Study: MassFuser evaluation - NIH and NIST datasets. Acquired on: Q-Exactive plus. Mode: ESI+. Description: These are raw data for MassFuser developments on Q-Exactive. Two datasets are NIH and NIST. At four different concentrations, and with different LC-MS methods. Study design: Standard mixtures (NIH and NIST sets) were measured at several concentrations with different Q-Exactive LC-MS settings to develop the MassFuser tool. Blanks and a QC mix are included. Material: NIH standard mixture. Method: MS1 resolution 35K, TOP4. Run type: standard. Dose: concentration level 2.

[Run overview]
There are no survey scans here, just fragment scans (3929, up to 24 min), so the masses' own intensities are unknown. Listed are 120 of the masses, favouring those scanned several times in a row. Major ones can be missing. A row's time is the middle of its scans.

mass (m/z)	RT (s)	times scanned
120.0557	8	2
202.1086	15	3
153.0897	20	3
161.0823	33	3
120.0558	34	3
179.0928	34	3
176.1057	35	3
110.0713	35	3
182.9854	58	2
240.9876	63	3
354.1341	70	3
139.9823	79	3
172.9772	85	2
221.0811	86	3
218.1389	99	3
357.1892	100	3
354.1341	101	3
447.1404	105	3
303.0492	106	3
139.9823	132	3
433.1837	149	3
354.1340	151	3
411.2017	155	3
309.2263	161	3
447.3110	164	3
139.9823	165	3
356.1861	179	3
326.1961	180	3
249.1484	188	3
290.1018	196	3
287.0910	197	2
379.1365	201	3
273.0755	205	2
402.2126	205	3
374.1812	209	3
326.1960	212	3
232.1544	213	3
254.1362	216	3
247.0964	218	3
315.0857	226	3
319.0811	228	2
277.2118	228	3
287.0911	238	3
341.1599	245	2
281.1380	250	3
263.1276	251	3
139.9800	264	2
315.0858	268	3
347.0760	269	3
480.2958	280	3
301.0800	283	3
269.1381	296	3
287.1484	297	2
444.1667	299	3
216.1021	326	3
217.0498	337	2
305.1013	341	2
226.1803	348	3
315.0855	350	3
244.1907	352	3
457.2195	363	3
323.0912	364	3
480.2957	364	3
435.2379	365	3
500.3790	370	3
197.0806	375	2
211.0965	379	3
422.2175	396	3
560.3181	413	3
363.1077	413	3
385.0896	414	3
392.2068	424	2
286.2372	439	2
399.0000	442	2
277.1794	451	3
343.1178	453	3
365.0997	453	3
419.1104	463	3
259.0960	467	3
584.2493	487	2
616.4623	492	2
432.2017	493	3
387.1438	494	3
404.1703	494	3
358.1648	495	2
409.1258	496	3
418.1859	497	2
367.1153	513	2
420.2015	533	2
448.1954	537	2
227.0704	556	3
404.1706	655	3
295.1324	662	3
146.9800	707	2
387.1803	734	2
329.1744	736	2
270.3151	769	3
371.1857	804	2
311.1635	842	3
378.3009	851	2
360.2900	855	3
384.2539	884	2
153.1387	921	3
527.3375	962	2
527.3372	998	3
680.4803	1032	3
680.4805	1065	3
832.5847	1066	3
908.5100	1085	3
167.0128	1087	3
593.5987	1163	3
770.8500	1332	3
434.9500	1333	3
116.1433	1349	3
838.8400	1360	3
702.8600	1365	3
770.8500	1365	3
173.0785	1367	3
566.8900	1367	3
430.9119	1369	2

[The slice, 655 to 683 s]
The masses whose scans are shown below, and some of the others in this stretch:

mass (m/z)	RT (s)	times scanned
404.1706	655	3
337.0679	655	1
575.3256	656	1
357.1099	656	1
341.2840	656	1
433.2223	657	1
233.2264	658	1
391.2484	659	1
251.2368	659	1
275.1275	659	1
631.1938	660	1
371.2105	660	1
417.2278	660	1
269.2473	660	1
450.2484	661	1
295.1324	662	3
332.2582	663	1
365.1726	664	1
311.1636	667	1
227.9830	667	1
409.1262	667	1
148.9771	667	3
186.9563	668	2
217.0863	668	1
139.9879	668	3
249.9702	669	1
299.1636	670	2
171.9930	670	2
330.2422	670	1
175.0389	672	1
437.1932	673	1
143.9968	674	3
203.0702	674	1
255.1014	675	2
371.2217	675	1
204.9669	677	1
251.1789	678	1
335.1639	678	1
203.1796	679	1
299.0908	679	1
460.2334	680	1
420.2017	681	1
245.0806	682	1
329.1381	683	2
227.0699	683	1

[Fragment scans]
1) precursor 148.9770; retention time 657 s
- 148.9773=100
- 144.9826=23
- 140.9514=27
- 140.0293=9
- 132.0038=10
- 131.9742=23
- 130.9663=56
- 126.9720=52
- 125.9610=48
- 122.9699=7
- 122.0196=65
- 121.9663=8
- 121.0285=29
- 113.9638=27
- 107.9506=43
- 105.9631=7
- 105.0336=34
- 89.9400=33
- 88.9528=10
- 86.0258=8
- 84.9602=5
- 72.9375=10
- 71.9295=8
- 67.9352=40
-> Reads as inorganic or metal-containing ion.

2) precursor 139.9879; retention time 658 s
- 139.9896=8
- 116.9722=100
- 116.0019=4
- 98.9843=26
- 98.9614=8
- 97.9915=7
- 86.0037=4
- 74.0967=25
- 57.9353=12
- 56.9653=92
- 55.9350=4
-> Reads as inorganic or metal-containing ion.

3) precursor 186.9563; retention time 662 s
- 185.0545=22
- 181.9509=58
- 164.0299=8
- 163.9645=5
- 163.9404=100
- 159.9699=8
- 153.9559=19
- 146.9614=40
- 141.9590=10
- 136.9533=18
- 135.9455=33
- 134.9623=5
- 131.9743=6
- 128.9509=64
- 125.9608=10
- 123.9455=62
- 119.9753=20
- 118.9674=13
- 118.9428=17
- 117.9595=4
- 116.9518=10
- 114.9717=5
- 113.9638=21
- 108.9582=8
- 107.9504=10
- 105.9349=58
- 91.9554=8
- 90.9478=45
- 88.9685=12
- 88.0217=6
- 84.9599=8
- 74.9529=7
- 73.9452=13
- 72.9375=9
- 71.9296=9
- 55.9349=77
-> Reads as inorganic or metal-containing ion.

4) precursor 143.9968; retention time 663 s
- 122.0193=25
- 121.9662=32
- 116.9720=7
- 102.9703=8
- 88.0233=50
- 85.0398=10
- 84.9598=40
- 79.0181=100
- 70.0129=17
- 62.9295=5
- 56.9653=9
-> Small ions: 79.0181 C5H3O+. No formula scored well. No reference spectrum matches.

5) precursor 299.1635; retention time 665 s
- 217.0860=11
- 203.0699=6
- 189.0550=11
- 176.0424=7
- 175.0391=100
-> C19H23O3+; most likely C19H22O3 as [M+H]+. No structure assigned. Class: Prenol lipids.
Chance of each structure for C19H22O3 [M+H]+: ostruthin, CC(C)=CCCC(C)=CCc1cc2ccc(=O)oc2cc1O (0.27); 8-geranylumbelliferone, CC(C)=CCCC(C)=CCc1c(O)ccc2ccc(=O)oc12 (0.20); other (0.53)
Assigned peaks: m/z 217.0860 C13H13O3+ (C6H10 lost); m/z 203.0699 C12H11O3+ (C7H12 lost); m/z 189.0550 C11H9O3+; m/z 175.0391 C10H7O3+

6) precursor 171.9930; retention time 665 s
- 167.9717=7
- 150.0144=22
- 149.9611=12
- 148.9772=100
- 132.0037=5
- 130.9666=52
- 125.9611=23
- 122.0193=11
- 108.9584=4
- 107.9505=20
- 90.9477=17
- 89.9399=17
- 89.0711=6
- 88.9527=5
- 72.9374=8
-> Reads as inorganic or metal-containing ion.

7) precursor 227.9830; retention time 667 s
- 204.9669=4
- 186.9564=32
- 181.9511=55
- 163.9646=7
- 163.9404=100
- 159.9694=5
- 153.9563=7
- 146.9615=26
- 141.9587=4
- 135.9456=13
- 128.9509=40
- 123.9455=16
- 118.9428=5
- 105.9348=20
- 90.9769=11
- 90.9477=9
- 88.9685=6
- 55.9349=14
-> Reads as inorganic or metal-containing ion.

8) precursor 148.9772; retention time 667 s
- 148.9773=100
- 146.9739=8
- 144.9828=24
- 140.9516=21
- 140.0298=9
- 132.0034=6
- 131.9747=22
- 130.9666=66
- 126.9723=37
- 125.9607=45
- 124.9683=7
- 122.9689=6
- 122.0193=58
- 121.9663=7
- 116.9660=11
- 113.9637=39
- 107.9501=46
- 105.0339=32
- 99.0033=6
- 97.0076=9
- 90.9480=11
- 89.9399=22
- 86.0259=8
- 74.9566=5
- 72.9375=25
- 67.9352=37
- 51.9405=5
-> Reads as inorganic or metal-containing ion.

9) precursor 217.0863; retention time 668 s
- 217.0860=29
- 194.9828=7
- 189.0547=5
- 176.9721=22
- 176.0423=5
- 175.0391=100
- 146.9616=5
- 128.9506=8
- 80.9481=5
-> Tentative composition C13H13O3+.
Assigned peaks: m/z 217.0860 C13H13O3+ precursor; m/z 189.0547 C11H9O3+ (C2H4 lost); m/z 175.0391 C10H7O3+ (C3H6 lost)

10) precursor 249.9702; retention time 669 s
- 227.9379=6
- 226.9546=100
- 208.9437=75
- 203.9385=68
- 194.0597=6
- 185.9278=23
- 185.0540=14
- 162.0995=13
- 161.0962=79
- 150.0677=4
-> Reads as inorganic or metal-containing ion.

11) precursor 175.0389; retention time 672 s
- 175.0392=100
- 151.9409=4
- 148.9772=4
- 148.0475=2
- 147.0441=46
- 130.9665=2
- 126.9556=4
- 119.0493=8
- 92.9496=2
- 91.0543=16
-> Ion formula C10H7O3+; adduct and structure open. This scan alone may not settle the call.
Assigned peaks: m/z 175.0392 C10H7O3+ precursor; m/z 147.0441 C9H7O2+ (CO lost); m/z 119.0493 C8H7O+ (C2O2 lost); m/z 91.0543 C7H7+ (C3O3 lost)

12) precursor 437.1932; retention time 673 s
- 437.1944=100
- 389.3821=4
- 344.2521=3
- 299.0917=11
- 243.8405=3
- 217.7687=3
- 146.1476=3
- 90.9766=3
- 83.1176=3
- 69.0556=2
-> C24H30NaO6+; most likely C24H30O6 as [M+Na]+. No structure assigned.

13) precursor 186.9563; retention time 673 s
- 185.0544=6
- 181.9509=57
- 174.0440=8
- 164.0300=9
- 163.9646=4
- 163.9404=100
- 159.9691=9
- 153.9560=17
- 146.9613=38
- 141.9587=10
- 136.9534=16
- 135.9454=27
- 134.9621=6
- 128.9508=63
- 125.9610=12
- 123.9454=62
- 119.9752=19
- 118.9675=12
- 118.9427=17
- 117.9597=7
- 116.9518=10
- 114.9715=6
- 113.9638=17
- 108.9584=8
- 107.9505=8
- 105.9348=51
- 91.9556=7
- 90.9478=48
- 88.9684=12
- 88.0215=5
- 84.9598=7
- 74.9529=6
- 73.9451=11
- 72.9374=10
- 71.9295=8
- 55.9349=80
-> Reads as inorganic or metal-containing ion.

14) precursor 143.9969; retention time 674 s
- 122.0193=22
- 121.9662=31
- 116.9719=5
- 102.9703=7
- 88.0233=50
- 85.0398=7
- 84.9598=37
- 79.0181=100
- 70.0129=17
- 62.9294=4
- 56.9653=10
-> Small ions: 79.0181 C5H3O+. No formula scored well. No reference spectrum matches.

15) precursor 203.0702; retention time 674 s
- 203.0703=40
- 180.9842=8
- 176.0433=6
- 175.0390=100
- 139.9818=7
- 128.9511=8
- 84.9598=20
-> Tentative composition C12H11O3+.
Assigned peaks: m/z 203.0703 C12H11O3+ precursor; m/z 175.0390 C10H7O3+ (C2H4 lost)

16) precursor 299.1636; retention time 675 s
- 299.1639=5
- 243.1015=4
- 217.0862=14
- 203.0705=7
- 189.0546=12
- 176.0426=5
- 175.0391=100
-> C19H23O3+; most likely C19H22O3 as [M+H]+. No structure assigned. Class: Prenol lipids.
Chance of each structure for C19H22O3 [M+H]+: ostruthin, CC(C)=CCCC(C)=CCc1cc2ccc(=O)oc2cc1O (0.27); 8-geranylumbelliferone, CC(C)=CCCC(C)=CCc1c(O)ccc2ccc(=O)oc12 (0.20); other (0.53)
Assigned peaks: m/z 299.1639 C19H23O3+ precursor; m/z 243.1015 C15H15O3+ (C4H8 lost); m/z 217.0862 C13H13O3+ (C6H10 lost); m/z 203.0705 C12H11O3+ (C7H12 lost); m/z 189.0546 C11H9O3+; m/z 175.0391 C10H7O3+

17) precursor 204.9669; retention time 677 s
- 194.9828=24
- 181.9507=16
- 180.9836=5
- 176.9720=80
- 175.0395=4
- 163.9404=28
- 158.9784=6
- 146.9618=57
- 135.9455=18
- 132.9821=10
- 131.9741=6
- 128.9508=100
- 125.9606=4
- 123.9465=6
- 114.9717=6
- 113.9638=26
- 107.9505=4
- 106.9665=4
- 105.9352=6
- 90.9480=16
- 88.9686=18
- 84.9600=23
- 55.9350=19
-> Reads as inorganic or metal-containing ion.

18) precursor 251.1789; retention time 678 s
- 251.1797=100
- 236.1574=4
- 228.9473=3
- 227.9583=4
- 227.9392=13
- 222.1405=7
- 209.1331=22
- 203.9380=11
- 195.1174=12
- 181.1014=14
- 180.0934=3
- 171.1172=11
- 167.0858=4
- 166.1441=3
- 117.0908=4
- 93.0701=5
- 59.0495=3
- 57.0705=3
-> Tentative composition C19H23+. This scan alone may not settle the call.
Assigned peaks: m/z 251.1797 C19H23+ precursor; m/z 222.1405 C17H18+•; m/z 209.1331 C16H17+ (C3H6 lost); m/z 195.1174 C15H15+ (C4H8 lost); m/z 181.1014 C14H13+ (C5H10 lost); m/z 180.0934 C14H12+•; m/z 171.1172 C13H15+ (C6H8 lost); m/z 167.0858 C13H11+ (C6H12 lost); m/z 93.0701 C7H9+; m/z 57.0705 C4H9+

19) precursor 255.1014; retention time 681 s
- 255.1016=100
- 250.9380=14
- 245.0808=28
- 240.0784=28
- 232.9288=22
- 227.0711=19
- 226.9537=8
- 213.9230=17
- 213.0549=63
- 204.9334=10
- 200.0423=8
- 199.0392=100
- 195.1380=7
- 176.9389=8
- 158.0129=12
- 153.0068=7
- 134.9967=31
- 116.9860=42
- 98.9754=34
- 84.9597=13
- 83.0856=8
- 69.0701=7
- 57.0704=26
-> [M+H]+ of C16H14O3; best candidate, uncertain: 3-(alpha,alpha-dimethylallyl)psoralen, C=CC(C)(C)c1cc2cc3ccoc3cc2oc1=O.
Chance of each structure for C16H14O3 [M+H]+: 3-(alpha,alpha-dimethylallyl)psoralen, C=CC(C)(C)c1cc2cc3ccoc3cc2oc1=O (0.58); 6-(2,2-dimethylcyclopropyl)furo[3,2-g]chromen-7-one, CC1(C)CC1c1cc2cc3ccoc3cc2oc1=O (0.08); 9-(3-methylbut-2-enyl)furo[3,2-g]chromen-7-one, CC(C)=CCc1c2occc2cc2ccc(=O)oc12 (0.05); other (0.29)
Assigned peaks: m/z 255.1016 C16H15O3+ precursor; m/z 240.0784 C15H12O3+•; m/z 227.0711 C14H11O3+ (C2H4 lost); m/z 213.0549 C13H9O3+ (C3H6 lost); m/z 199.0392 C12H7O3+ (C4H8 lost); m/z 69.0701 C5H9+; m/z 57.0704 C4H9+

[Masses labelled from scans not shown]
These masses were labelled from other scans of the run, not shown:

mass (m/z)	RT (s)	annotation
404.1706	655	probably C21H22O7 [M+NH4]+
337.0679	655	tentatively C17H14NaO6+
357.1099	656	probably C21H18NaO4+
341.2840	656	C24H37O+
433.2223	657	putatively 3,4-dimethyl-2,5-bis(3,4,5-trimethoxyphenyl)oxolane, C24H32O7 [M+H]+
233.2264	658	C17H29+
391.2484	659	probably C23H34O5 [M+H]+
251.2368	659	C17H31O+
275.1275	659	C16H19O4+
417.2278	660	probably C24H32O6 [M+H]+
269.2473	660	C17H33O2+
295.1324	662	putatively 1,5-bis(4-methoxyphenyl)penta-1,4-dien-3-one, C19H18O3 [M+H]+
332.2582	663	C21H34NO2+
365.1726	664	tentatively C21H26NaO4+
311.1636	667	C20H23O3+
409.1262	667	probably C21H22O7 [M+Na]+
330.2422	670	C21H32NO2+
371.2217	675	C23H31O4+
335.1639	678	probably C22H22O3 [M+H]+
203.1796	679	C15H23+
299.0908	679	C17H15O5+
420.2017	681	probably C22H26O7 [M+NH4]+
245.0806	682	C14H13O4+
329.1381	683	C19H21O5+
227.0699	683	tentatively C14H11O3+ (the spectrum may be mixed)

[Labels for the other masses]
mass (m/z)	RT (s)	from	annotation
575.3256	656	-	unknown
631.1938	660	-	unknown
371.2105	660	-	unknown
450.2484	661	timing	probably [M+NH4]+ of the molecule that gives 433.2223 (C24H32O7)
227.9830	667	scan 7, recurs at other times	probably an inorganic or metal-containing ion (perhaps background, or a peak's tail)
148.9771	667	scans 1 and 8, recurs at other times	probably an inorganic or metal-containing ion (perhaps background, or a peak's tail)
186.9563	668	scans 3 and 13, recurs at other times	probably an inorganic or metal-containing ion (perhaps background, or a peak's tail)
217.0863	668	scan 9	tentatively C13H13O3+
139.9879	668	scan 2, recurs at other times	probably an inorganic or metal-containing ion (perhaps background, or a peak's tail)
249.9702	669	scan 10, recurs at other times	probably an inorganic or metal-containing ion (perhaps background, or a peak's tail)
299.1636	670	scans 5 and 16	probably C19H22O3 [M+H]+
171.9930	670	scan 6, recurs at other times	probably an inorganic or metal-containing ion (perhaps background, or a peak's tail)
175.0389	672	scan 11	probably C10H7O3+
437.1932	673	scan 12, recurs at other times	probably C24H30O6 [M+Na]+ (perhaps background, or a peak's tail)
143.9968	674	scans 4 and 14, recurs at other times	unknown (perhaps background, or a peak's tail)
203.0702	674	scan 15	tentatively C12H11O3+
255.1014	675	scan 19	tentatively 3-(alpha,alpha-dimethylallyl)psoralen, C16H14O3 [M+H]+
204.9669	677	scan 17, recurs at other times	probably an inorganic or metal-containing ion (perhaps background, or a peak's tail)
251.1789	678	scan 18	tentatively C19H23+
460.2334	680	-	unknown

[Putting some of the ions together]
- At 657 s, 2 masses probably come from one molecule, putatively 3,4-dimethyl-2,5-bis(3,4,5-trimethoxyphenyl)oxolane (C24H32O7): 433.2223 [M+H]+ and 450.2484 [M+NH4]+.